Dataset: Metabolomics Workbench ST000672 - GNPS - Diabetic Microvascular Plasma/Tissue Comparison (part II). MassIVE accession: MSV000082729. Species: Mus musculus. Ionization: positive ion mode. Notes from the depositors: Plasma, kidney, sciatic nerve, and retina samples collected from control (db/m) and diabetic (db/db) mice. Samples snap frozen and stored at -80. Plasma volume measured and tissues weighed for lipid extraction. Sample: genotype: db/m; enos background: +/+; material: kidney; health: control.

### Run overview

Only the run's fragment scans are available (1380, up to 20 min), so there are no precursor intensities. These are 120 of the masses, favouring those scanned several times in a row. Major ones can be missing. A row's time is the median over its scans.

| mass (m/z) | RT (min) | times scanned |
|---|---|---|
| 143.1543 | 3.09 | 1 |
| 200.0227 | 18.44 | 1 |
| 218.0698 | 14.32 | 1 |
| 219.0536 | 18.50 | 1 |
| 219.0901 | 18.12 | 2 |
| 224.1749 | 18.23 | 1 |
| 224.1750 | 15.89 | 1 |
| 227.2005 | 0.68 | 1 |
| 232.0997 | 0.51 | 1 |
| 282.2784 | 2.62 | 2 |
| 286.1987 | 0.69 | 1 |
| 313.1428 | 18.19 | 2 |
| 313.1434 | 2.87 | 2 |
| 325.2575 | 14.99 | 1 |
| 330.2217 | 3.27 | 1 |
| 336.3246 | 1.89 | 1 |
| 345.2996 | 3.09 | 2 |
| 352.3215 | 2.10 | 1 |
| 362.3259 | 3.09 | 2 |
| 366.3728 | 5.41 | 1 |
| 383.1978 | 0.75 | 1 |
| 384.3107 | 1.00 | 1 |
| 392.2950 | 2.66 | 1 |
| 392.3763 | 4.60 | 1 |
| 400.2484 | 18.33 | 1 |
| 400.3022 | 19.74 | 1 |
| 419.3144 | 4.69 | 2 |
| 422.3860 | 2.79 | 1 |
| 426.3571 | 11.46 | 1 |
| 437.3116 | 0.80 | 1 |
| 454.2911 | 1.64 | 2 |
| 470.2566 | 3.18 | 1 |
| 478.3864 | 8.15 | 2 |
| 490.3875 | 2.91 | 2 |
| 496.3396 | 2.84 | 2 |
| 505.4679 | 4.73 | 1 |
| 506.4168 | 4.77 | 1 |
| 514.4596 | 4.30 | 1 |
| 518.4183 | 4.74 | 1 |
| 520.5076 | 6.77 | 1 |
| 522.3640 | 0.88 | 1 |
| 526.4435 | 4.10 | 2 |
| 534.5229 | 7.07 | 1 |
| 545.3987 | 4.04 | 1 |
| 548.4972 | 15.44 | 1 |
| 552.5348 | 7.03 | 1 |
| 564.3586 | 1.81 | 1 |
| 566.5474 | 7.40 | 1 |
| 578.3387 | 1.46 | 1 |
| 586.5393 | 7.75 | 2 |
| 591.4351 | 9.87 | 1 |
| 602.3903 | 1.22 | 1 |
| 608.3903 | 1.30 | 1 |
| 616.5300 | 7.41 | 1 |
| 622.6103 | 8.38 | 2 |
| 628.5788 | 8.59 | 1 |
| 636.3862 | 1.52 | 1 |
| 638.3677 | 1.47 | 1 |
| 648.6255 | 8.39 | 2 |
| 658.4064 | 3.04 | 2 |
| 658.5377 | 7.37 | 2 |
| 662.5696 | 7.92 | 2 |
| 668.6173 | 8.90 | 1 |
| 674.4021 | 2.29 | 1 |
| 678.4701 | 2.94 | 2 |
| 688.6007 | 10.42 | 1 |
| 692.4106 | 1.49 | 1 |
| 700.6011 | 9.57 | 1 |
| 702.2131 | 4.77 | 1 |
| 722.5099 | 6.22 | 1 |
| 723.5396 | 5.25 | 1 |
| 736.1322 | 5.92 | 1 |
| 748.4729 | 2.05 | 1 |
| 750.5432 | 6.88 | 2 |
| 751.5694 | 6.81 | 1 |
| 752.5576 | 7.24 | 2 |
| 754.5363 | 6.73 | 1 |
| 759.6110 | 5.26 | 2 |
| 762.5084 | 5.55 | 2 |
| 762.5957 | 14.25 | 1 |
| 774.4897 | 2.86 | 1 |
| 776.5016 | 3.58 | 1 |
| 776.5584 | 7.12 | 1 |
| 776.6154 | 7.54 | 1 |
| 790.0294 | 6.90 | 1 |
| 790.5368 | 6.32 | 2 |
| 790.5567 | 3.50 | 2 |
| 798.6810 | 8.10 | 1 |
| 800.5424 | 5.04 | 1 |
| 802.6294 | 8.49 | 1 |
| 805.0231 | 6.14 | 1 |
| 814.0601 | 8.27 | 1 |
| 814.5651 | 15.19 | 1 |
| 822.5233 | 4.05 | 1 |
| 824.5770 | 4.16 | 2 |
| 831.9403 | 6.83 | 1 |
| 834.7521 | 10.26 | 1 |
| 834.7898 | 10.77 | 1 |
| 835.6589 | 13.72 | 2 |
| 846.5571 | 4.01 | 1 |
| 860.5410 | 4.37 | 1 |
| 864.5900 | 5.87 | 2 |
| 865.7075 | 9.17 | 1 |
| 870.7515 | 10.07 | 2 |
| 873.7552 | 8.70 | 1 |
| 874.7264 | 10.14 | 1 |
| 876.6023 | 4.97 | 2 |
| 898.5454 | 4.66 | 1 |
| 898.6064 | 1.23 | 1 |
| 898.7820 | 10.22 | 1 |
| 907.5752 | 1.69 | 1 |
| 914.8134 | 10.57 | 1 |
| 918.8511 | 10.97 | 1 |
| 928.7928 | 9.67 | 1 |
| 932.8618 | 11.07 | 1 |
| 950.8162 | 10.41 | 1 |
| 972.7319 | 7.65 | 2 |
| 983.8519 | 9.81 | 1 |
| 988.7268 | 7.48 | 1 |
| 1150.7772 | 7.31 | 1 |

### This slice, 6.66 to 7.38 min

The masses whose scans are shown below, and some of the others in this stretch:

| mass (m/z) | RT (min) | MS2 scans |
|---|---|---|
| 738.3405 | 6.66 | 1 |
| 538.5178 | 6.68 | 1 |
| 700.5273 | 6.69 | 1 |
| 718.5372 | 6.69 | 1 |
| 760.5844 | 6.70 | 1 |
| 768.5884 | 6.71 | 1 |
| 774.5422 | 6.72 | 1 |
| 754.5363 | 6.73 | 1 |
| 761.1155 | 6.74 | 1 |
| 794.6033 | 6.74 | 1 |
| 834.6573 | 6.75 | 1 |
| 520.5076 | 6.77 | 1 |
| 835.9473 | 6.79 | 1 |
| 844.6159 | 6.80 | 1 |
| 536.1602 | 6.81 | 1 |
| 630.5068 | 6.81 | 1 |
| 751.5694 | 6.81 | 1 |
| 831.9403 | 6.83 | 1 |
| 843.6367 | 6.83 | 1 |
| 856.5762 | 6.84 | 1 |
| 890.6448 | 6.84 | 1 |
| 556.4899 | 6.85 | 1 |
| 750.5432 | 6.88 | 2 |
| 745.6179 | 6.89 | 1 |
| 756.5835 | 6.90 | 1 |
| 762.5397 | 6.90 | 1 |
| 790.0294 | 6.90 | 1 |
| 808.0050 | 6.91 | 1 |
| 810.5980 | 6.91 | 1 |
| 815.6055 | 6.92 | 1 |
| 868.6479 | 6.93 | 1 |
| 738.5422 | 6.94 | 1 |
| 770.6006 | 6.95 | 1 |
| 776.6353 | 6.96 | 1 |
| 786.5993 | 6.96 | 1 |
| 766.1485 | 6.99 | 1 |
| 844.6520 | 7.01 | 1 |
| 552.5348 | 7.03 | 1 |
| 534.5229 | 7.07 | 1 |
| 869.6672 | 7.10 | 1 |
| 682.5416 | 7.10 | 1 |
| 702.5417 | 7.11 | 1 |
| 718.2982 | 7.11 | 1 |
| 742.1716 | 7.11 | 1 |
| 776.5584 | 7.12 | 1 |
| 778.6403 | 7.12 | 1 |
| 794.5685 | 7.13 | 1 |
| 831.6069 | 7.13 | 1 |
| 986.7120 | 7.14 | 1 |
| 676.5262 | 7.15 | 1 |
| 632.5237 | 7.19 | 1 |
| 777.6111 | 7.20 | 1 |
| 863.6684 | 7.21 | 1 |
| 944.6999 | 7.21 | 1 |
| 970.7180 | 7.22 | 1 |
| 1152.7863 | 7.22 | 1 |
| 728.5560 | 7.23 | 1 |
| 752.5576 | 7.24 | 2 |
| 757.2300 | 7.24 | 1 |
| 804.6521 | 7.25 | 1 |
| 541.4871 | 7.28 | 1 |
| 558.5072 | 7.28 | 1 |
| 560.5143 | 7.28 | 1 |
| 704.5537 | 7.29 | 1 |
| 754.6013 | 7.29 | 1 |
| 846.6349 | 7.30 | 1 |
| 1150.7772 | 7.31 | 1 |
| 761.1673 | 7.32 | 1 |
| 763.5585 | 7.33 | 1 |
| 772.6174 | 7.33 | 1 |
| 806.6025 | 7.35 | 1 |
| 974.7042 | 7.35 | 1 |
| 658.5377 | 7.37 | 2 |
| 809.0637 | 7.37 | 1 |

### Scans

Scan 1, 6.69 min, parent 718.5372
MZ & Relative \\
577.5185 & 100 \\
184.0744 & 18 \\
The ion is C39H77NO8P+. Confidence 0.99.
Peak assignments: 577.5185: C37H69O4+

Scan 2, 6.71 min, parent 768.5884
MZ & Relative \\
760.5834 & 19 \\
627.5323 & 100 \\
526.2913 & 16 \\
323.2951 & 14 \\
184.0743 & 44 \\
Ion C44H83NO7P+, likely [M+H]+ of C44H82NO7P; structure open. Confidence 0.73.
Peak assignments: 627.5323: C41H71O4+ | 323.2951: C21H39O2+

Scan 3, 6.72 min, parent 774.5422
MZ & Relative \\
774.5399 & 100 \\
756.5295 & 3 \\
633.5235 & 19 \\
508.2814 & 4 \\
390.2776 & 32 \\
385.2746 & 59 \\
Ion C45H77NO7P+, likely [M+H]+ of C45H76NO7P; structure open. Confidence 1.00.
Peak assignments: 774.5399: precursor | 756.5295: C45H75NO6P+ | 508.2814: C27H43NO6P+ | 385.2746: C25H37O3+

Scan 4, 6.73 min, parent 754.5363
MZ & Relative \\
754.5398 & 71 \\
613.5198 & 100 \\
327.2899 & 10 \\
The ion is C42H77NO8P+. Confidence 1.00.
Peak assignments: 754.5398: precursor | 613.5198: C40H69O4+ | 327.2899: C20H39O3+

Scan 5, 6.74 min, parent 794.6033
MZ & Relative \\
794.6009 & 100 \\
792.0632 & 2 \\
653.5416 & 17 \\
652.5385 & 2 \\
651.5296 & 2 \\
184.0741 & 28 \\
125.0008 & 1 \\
[M+H]+ of PC O-38:5, C46H84NO7P (rule-based lipid annotation). Sum composition; the individual chains are not resolved.
Peak assignments: 794.6009: precursor | 125.0008: C2H6O4P+

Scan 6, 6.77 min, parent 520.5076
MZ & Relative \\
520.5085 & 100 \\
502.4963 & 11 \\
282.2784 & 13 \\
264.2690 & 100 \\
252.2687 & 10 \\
Cer 18:1;O2/16:0, C34H67NO3, [M+H-H2O]+; ceramide by its class-specific fragments. Double-bond positions are not determined.
Peak assignments: 520.5085: precursor | 502.4963: C34H64NO+ | 282.2784: C18H36NO+ | 264.2690: C18H34N+ | 252.2687: C17H34N+

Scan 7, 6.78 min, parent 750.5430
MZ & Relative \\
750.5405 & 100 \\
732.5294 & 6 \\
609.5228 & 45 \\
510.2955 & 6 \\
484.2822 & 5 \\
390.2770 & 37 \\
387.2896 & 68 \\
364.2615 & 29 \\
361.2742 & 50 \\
Ion C43H77NO7P+, likely [M+H]+ of C43H76NO7P; structure open. Confidence 0.97. Class: Glycerophospholipids.
Peak assignments: 750.5405: precursor | 732.5294: C43H75NO6P+ | 510.2955: C27H45NO6P+ | 484.2822: C25H43NO6P+ | 390.2770: C20H41NO4P+ | 387.2896: C25H39O3+ | 364.2615: C18H39NO4P+ | 361.2742: C23H37O3+

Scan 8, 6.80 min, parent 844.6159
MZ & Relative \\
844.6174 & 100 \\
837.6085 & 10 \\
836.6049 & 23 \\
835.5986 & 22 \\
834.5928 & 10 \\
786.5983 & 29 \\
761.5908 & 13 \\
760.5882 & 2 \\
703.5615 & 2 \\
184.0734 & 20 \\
ether phosphatidylcholine; PC O-42:8; C50H86NO7P; [M+H]+. Sum composition; the individual chains are not resolved.
Peak assignments: 844.6174: precursor | 761.5908: C49H80NO3P+•

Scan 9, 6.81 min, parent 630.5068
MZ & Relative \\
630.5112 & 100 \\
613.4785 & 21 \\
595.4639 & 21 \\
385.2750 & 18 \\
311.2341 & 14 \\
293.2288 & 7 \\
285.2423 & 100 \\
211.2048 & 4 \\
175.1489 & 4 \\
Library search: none. No confident formula.

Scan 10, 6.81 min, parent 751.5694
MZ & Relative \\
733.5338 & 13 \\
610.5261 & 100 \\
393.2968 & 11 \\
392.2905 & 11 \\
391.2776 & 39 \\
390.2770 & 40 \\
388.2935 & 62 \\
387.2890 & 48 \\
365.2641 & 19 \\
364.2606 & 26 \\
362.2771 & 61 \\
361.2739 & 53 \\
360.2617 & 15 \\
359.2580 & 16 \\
Best ion formula, uncertain: C41H81N2NaO6P+. This spectrum alone may not be enough to confirm it.

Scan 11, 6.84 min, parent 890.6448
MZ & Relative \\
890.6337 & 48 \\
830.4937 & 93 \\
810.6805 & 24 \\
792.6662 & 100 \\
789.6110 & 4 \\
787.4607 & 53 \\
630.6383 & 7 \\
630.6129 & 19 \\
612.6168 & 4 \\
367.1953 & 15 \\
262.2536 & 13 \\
Best ion formula, uncertain: C48H93NO11P+.

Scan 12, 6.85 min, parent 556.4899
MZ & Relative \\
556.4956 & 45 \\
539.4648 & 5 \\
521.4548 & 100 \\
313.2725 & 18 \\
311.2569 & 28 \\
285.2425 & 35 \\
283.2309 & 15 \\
[M+NH4]+ of DG 30:1, C33H62O5 (rule-based lipid annotation). Only the total of carbons and double bonds is known.
Peak assignments: 556.4956: precursor | 539.4648: C33H63O5+ | 521.4548: C33H61O4+ | 313.2725: C19H37O3+ | 311.2569: C19H35O3+ | 285.2425: C17H33O3+ | 283.2309: C20H29N+•

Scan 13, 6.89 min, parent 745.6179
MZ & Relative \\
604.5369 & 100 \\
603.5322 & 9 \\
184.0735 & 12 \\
Ion C42H86N2O6P+, likely [M+H]+ of C42H85N2O6P; structure open. Confidence 0.95. Class: Sphingolipids.

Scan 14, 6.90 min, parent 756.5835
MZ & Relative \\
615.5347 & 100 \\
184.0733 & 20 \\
Best ion formula, uncertain: C43H83NO7P+. Confidence 0.68.
Peak assignments: 615.5347: C40H71O4+

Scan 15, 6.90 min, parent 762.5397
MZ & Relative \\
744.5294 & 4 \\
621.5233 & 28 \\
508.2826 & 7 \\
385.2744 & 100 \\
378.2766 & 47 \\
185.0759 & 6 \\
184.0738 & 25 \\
The ion is C44H77NO7P+. Confidence 1.00.
Peak assignments: 744.5294: C44H75NO6P+ | 508.2826: C27H43NO6P+ | 385.2744: C25H37O3+ | 378.2766: C19H41NO4P+

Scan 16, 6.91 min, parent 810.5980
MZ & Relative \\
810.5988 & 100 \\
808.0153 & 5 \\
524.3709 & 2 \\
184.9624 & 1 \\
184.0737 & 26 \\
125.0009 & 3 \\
[M+H]+ of PC 38:4, C46H84NO8P (rule-based lipid annotation). Sum composition; the individual chains are not resolved.
Peak assignments: 810.5988: precursor | 524.3709: C26H55NO7P+ | 125.0009: C2H6O4P+

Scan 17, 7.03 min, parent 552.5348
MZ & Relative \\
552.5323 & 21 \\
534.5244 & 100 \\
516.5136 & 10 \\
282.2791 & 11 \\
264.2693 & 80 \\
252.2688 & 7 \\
The fragments point to ceramide: Cer 18:1;O2/17:0, C35H69NO3, [M+H]+. Double-bond positions are not determined.
Peak assignments: 552.5323: precursor | 534.5244: C35H68NO2+ | 516.5136: C35H66NO+ | 282.2791: C18H36NO+ | 264.2693: C18H34N+ | 252.2688: C17H34N+

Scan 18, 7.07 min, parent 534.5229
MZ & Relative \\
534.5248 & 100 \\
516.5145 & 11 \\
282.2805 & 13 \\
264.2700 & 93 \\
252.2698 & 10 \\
Elutes with scan 17, and together they fit one molecule, C35H69NO3, as [M+H]+ there and [M+H-H2O]+ here. So this ion is probably C35H68NO2+.
Peak assignments: 534.5248: precursor | 516.5145: C35H66NO+ | 282.2805: C18H36NO+ | 264.2700: C18H34N+ | 252.2698: C17H34N+

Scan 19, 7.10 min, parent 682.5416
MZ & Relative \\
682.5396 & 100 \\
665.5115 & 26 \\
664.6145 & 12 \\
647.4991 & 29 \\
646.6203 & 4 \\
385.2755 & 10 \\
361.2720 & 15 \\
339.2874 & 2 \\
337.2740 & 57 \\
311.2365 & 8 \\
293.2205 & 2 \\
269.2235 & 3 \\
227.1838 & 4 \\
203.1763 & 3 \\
Lipid: DG 40:8 (C43H68O5, [M+NH4]+). Sum composition; the individual chains are not resolved.
Peak assignments: 682.5396: precursor | 665.5115: C43H69O5+ | 385.2755: C25H37O3+ | 337.2740: C21H37O3+ | 311.2365: C22H31O+

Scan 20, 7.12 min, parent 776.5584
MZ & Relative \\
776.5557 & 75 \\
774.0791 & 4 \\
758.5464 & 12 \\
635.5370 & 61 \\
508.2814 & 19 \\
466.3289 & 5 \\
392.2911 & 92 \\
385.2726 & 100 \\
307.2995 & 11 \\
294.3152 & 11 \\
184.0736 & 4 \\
A weak lead: PE O-40:7, C45H78NO7P, [M+H]+. Confidence 0.51.
Peak assignments: 776.5557: precursor | 758.5464: C45H77NO6P+ | 508.2814: C27H43NO6P+ | 466.3289: C23H49NO6P+ | 392.2911: C20H43NO4P+ | 307.2995: C21H39O+ | 294.3152: C20H40N+

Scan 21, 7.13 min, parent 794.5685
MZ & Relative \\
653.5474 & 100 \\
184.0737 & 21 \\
Best ion formula, uncertain: C45H81NO8P+.

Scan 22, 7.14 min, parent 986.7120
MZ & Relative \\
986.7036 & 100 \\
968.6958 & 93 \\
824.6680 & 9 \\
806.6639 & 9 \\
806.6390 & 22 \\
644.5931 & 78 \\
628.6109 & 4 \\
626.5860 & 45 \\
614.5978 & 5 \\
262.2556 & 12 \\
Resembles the [M+H]+ spectrum of Hex2Cer 42:3;O2 (m/z 970.7189); the precursor differs by +O. Likely C54H99NO14, observed as [M+H]+. Probably an extra oxygen (hydroxylated or oxidized form); the site is not known. The link is tentative.
Peak assignments: 986.7036: precursor | 806.6390: C44H88NO11+ | 626.5860: C42H76NO2+

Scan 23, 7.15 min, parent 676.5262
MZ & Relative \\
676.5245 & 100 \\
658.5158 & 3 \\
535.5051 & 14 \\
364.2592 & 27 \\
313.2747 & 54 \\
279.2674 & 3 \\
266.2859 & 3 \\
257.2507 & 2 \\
[M+H]+ of C37H74NO7P. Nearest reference: PE O-32:1; the fit is partial.
Peak assignments: 676.5245: precursor | 364.2592: C22H36O4+• | 313.2747: C19H37O3+ | 266.2859: C18H36N+

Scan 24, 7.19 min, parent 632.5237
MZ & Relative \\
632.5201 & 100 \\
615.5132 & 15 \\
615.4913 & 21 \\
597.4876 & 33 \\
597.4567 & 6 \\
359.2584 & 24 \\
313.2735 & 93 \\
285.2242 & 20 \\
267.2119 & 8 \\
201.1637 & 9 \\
Level 3: DG 16:0_20:5 | C39H66O5 | [M+NH4]+. Chain lengths come from the fragments; sn-positions and double-bond positions are open.
Peak assignments: 632.5201: precursor | 597.4876: C39H65O4+ | 359.2584: C23H35O3+ | 313.2735: C19H37O3+ | 267.2119: C20H27+ | 201.1637: C15H21+

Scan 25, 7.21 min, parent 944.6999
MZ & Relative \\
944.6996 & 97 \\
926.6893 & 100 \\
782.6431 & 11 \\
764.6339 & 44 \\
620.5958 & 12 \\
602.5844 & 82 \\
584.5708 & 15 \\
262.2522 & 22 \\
A weak lead: Hex2Cer 40:2;O2, C52H97NO13, [M+H]+. Confidence 0.61.
Peak assignments: 944.6996: precursor | 926.6893: C52H96NO12+ | 782.6431: C50H86O6+• | 620.5958: C40H78NO3+ | 602.5844: C40H76NO2+ | 262.2522: C18H32N+

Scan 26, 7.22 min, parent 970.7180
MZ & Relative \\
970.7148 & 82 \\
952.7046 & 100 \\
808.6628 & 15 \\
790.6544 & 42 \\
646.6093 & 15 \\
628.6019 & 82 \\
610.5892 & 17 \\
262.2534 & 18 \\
Ion C54H100NO13+, likely [M+H]+ of C54H99NO13; structure open. Confidence 0.97.
Peak assignments: 970.7148: precursor | 952.7046: C54H98NO12+ | 790.6544: C48H88NO7+ | 628.6019: C42H78NO2+ | 262.2534: C18H32N+

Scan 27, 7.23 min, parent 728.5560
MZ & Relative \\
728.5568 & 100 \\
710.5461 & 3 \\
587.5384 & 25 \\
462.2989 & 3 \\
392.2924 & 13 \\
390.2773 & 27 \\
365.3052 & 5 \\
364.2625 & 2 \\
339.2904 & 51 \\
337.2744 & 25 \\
Ion C41H79NO7P+, likely [M+H]+ of C41H78NO7P; structure open. Confidence 0.99. Class: Glycerophospholipids.
Peak assignments: 728.5568: precursor | 710.5461: C41H77NO6P+ | 587.5384: C39H71O3+ | 462.2989: C23H45NO6P+ | 392.2924: C20H43NO4P+ | 365.3052: C23H41O3+ | 339.2904: C21H39O3+ | 337.2744: C21H37O3+

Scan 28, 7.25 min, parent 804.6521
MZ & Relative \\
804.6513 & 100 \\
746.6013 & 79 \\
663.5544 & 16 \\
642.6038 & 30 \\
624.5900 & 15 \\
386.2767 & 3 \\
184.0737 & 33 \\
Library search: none. No confident formula. Mass differences fit C6H10O5 to 642.6038, C6H12O6 to 624.5900.

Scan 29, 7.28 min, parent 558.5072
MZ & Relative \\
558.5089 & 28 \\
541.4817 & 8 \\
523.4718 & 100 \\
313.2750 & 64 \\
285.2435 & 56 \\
The fragments point to diacylglycerol: DG 14:0_16:0, C33H64O5, [M+NH4]+. The spectrum gives chain length, not branching or attachment site.
Peak assignments: 558.5089: precursor | 541.4817: C33H65O5+ | 523.4718: C33H63O4+ | 313.2750: C19H37O3+ | 285.2435: C17H33O3+

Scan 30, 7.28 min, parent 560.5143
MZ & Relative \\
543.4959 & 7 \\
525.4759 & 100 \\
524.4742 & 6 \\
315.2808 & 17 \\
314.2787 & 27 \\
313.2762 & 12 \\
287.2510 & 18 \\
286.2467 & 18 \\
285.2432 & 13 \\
Best ion formula, uncertain: C33H68NO5+. The selected precursor is its M+2 isotope peak. Confidence 0.89.

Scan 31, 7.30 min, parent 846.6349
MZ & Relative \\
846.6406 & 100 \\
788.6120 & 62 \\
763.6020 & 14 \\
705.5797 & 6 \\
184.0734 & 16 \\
Probably PC O-42:7, C50H88NO7P, as [M+H]+. This scan alone may not settle the call. Confidence 0.76.
Peak assignments: 846.6406: precursor | 788.6120: C48H85O6P+• | 763.6020: C46H84O6P+

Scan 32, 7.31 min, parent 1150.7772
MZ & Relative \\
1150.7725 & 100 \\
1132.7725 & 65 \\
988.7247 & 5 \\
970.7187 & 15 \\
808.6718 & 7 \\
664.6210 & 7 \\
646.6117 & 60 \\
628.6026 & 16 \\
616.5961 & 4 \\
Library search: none. No confident formula. Mass differences fit H2O to 1132.7725, C6H12O6 to 970.7187.

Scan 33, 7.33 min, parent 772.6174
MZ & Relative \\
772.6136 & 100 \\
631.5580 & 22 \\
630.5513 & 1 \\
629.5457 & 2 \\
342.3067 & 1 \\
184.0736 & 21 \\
Lipid: PC O-36:2 (C44H86NO7P, [M+H]+). Only the total of carbons and double bonds is known.

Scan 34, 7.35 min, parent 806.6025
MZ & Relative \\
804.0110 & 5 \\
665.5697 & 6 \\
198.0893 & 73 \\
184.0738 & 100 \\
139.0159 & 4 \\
Best ion formula, uncertain: C47H85NO7P+. Confidence 0.82. Class: Glycerophospholipids.
Peak assignments: 198.0893: C6H17NO4P+ | 139.0159: C3H8O4P+

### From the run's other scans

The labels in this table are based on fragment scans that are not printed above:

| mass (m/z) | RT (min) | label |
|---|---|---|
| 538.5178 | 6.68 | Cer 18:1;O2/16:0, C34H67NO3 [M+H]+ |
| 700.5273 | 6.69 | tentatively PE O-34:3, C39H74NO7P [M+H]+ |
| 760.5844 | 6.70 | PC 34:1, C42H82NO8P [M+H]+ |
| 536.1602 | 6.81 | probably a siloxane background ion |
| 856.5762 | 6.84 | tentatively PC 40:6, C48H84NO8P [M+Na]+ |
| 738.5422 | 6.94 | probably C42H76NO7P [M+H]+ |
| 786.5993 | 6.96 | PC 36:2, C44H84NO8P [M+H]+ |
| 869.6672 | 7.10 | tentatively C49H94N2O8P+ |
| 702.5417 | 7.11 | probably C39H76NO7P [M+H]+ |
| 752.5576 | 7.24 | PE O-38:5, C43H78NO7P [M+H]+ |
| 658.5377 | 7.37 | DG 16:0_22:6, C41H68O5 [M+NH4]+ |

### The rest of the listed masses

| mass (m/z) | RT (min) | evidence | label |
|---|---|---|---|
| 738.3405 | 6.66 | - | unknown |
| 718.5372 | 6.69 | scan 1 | C39H77NO8P+ |
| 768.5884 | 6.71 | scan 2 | probably C44H82NO7P [M+H]+ |
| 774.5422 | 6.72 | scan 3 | probably C45H76NO7P [M+H]+ |
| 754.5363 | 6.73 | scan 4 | C42H77NO8P+ |
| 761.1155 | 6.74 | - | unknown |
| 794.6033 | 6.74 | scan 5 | PC O-38:5, C46H84NO7P [M+H]+ |
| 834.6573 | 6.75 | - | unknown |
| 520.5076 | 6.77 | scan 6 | Cer 18:1;O2/16:0, C34H67NO3 [M+H-H2O]+ |
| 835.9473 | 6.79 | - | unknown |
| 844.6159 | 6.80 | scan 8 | PC O-42:8, C50H86NO7P [M+H]+ |
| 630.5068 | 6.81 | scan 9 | unknown |
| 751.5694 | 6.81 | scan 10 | tentatively C41H81N2NaO6P+ |
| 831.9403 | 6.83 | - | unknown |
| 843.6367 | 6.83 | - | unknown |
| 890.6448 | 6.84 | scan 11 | tentatively C48H93NO11P+ |
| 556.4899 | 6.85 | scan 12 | DG 30:1, C33H62O5 [M+NH4]+ |
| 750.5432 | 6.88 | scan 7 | probably C43H76NO7P [M+H]+ |
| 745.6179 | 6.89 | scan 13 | probably C42H85N2O6P [M+H]+ |
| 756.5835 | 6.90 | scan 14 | tentatively C43H83NO7P+ |
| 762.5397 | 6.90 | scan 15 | C44H77NO7P+ |
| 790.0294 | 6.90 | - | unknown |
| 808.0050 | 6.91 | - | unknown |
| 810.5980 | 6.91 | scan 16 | PC 38:4, C46H84NO8P [M+H]+ |
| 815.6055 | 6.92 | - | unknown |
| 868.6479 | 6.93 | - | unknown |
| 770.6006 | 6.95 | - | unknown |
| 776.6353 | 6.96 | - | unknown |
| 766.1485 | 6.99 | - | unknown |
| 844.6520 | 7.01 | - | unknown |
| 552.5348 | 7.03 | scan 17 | Cer 18:1;O2/17:0, C35H69NO3 [M+H]+ |
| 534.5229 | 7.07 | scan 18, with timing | probably [M+H-H2O]+ of the molecule that gives 552.5348 (Cer 18:1;O2/17:0) |
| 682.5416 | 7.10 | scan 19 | DG 40:8, C43H68O5 [M+NH4]+ |
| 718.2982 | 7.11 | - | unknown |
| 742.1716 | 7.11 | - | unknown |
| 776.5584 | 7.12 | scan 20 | tentatively PE O-40:7, C45H78NO7P [M+H]+ |
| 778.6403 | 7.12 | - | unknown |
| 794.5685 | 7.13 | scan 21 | tentatively C45H81NO8P+ |
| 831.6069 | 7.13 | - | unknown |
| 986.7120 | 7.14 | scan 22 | probably C54H99NO14 [M+H]+ |
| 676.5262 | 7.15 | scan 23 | tentatively PE O-32:1 or an isomer, C37H74NO7P [M+H]+ |
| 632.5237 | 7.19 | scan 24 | DG 16:0_20:5, C39H66O5 [M+NH4]+ |
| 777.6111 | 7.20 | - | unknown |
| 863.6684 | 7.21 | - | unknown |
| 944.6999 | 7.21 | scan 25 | tentatively Hex2Cer 40:2;O2, C52H97NO13 [M+H]+ |
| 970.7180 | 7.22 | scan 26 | probably C54H99NO13 [M+H]+ |
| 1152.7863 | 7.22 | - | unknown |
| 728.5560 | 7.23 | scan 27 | probably C41H78NO7P [M+H]+ |
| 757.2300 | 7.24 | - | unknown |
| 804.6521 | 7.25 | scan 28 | unknown |
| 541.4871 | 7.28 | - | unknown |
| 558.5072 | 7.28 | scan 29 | DG 14:0_16:0, C33H64O5 [M+NH4]+ |
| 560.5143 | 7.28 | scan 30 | perhaps an isotope peak of C33H68NO5+ |
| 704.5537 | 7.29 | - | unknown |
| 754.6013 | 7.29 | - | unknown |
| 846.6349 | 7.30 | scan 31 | likely PC O-42:7, C50H88NO7P [M+H]+ |
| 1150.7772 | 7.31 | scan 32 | unknown |
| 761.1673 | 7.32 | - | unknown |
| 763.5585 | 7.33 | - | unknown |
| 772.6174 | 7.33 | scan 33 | PC O-36:2, C44H86NO7P [M+H]+ |
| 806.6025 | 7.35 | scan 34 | tentatively C47H85NO7P+ |
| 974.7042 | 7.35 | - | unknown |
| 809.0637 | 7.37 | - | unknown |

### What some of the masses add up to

- At 7.03 min, 2 masses probably come from one molecule, Cer 18:1;O2/17:0 (C35H69NO3): 552.5348 [M+H]+ and 534.5229 [M+H-H2O]+.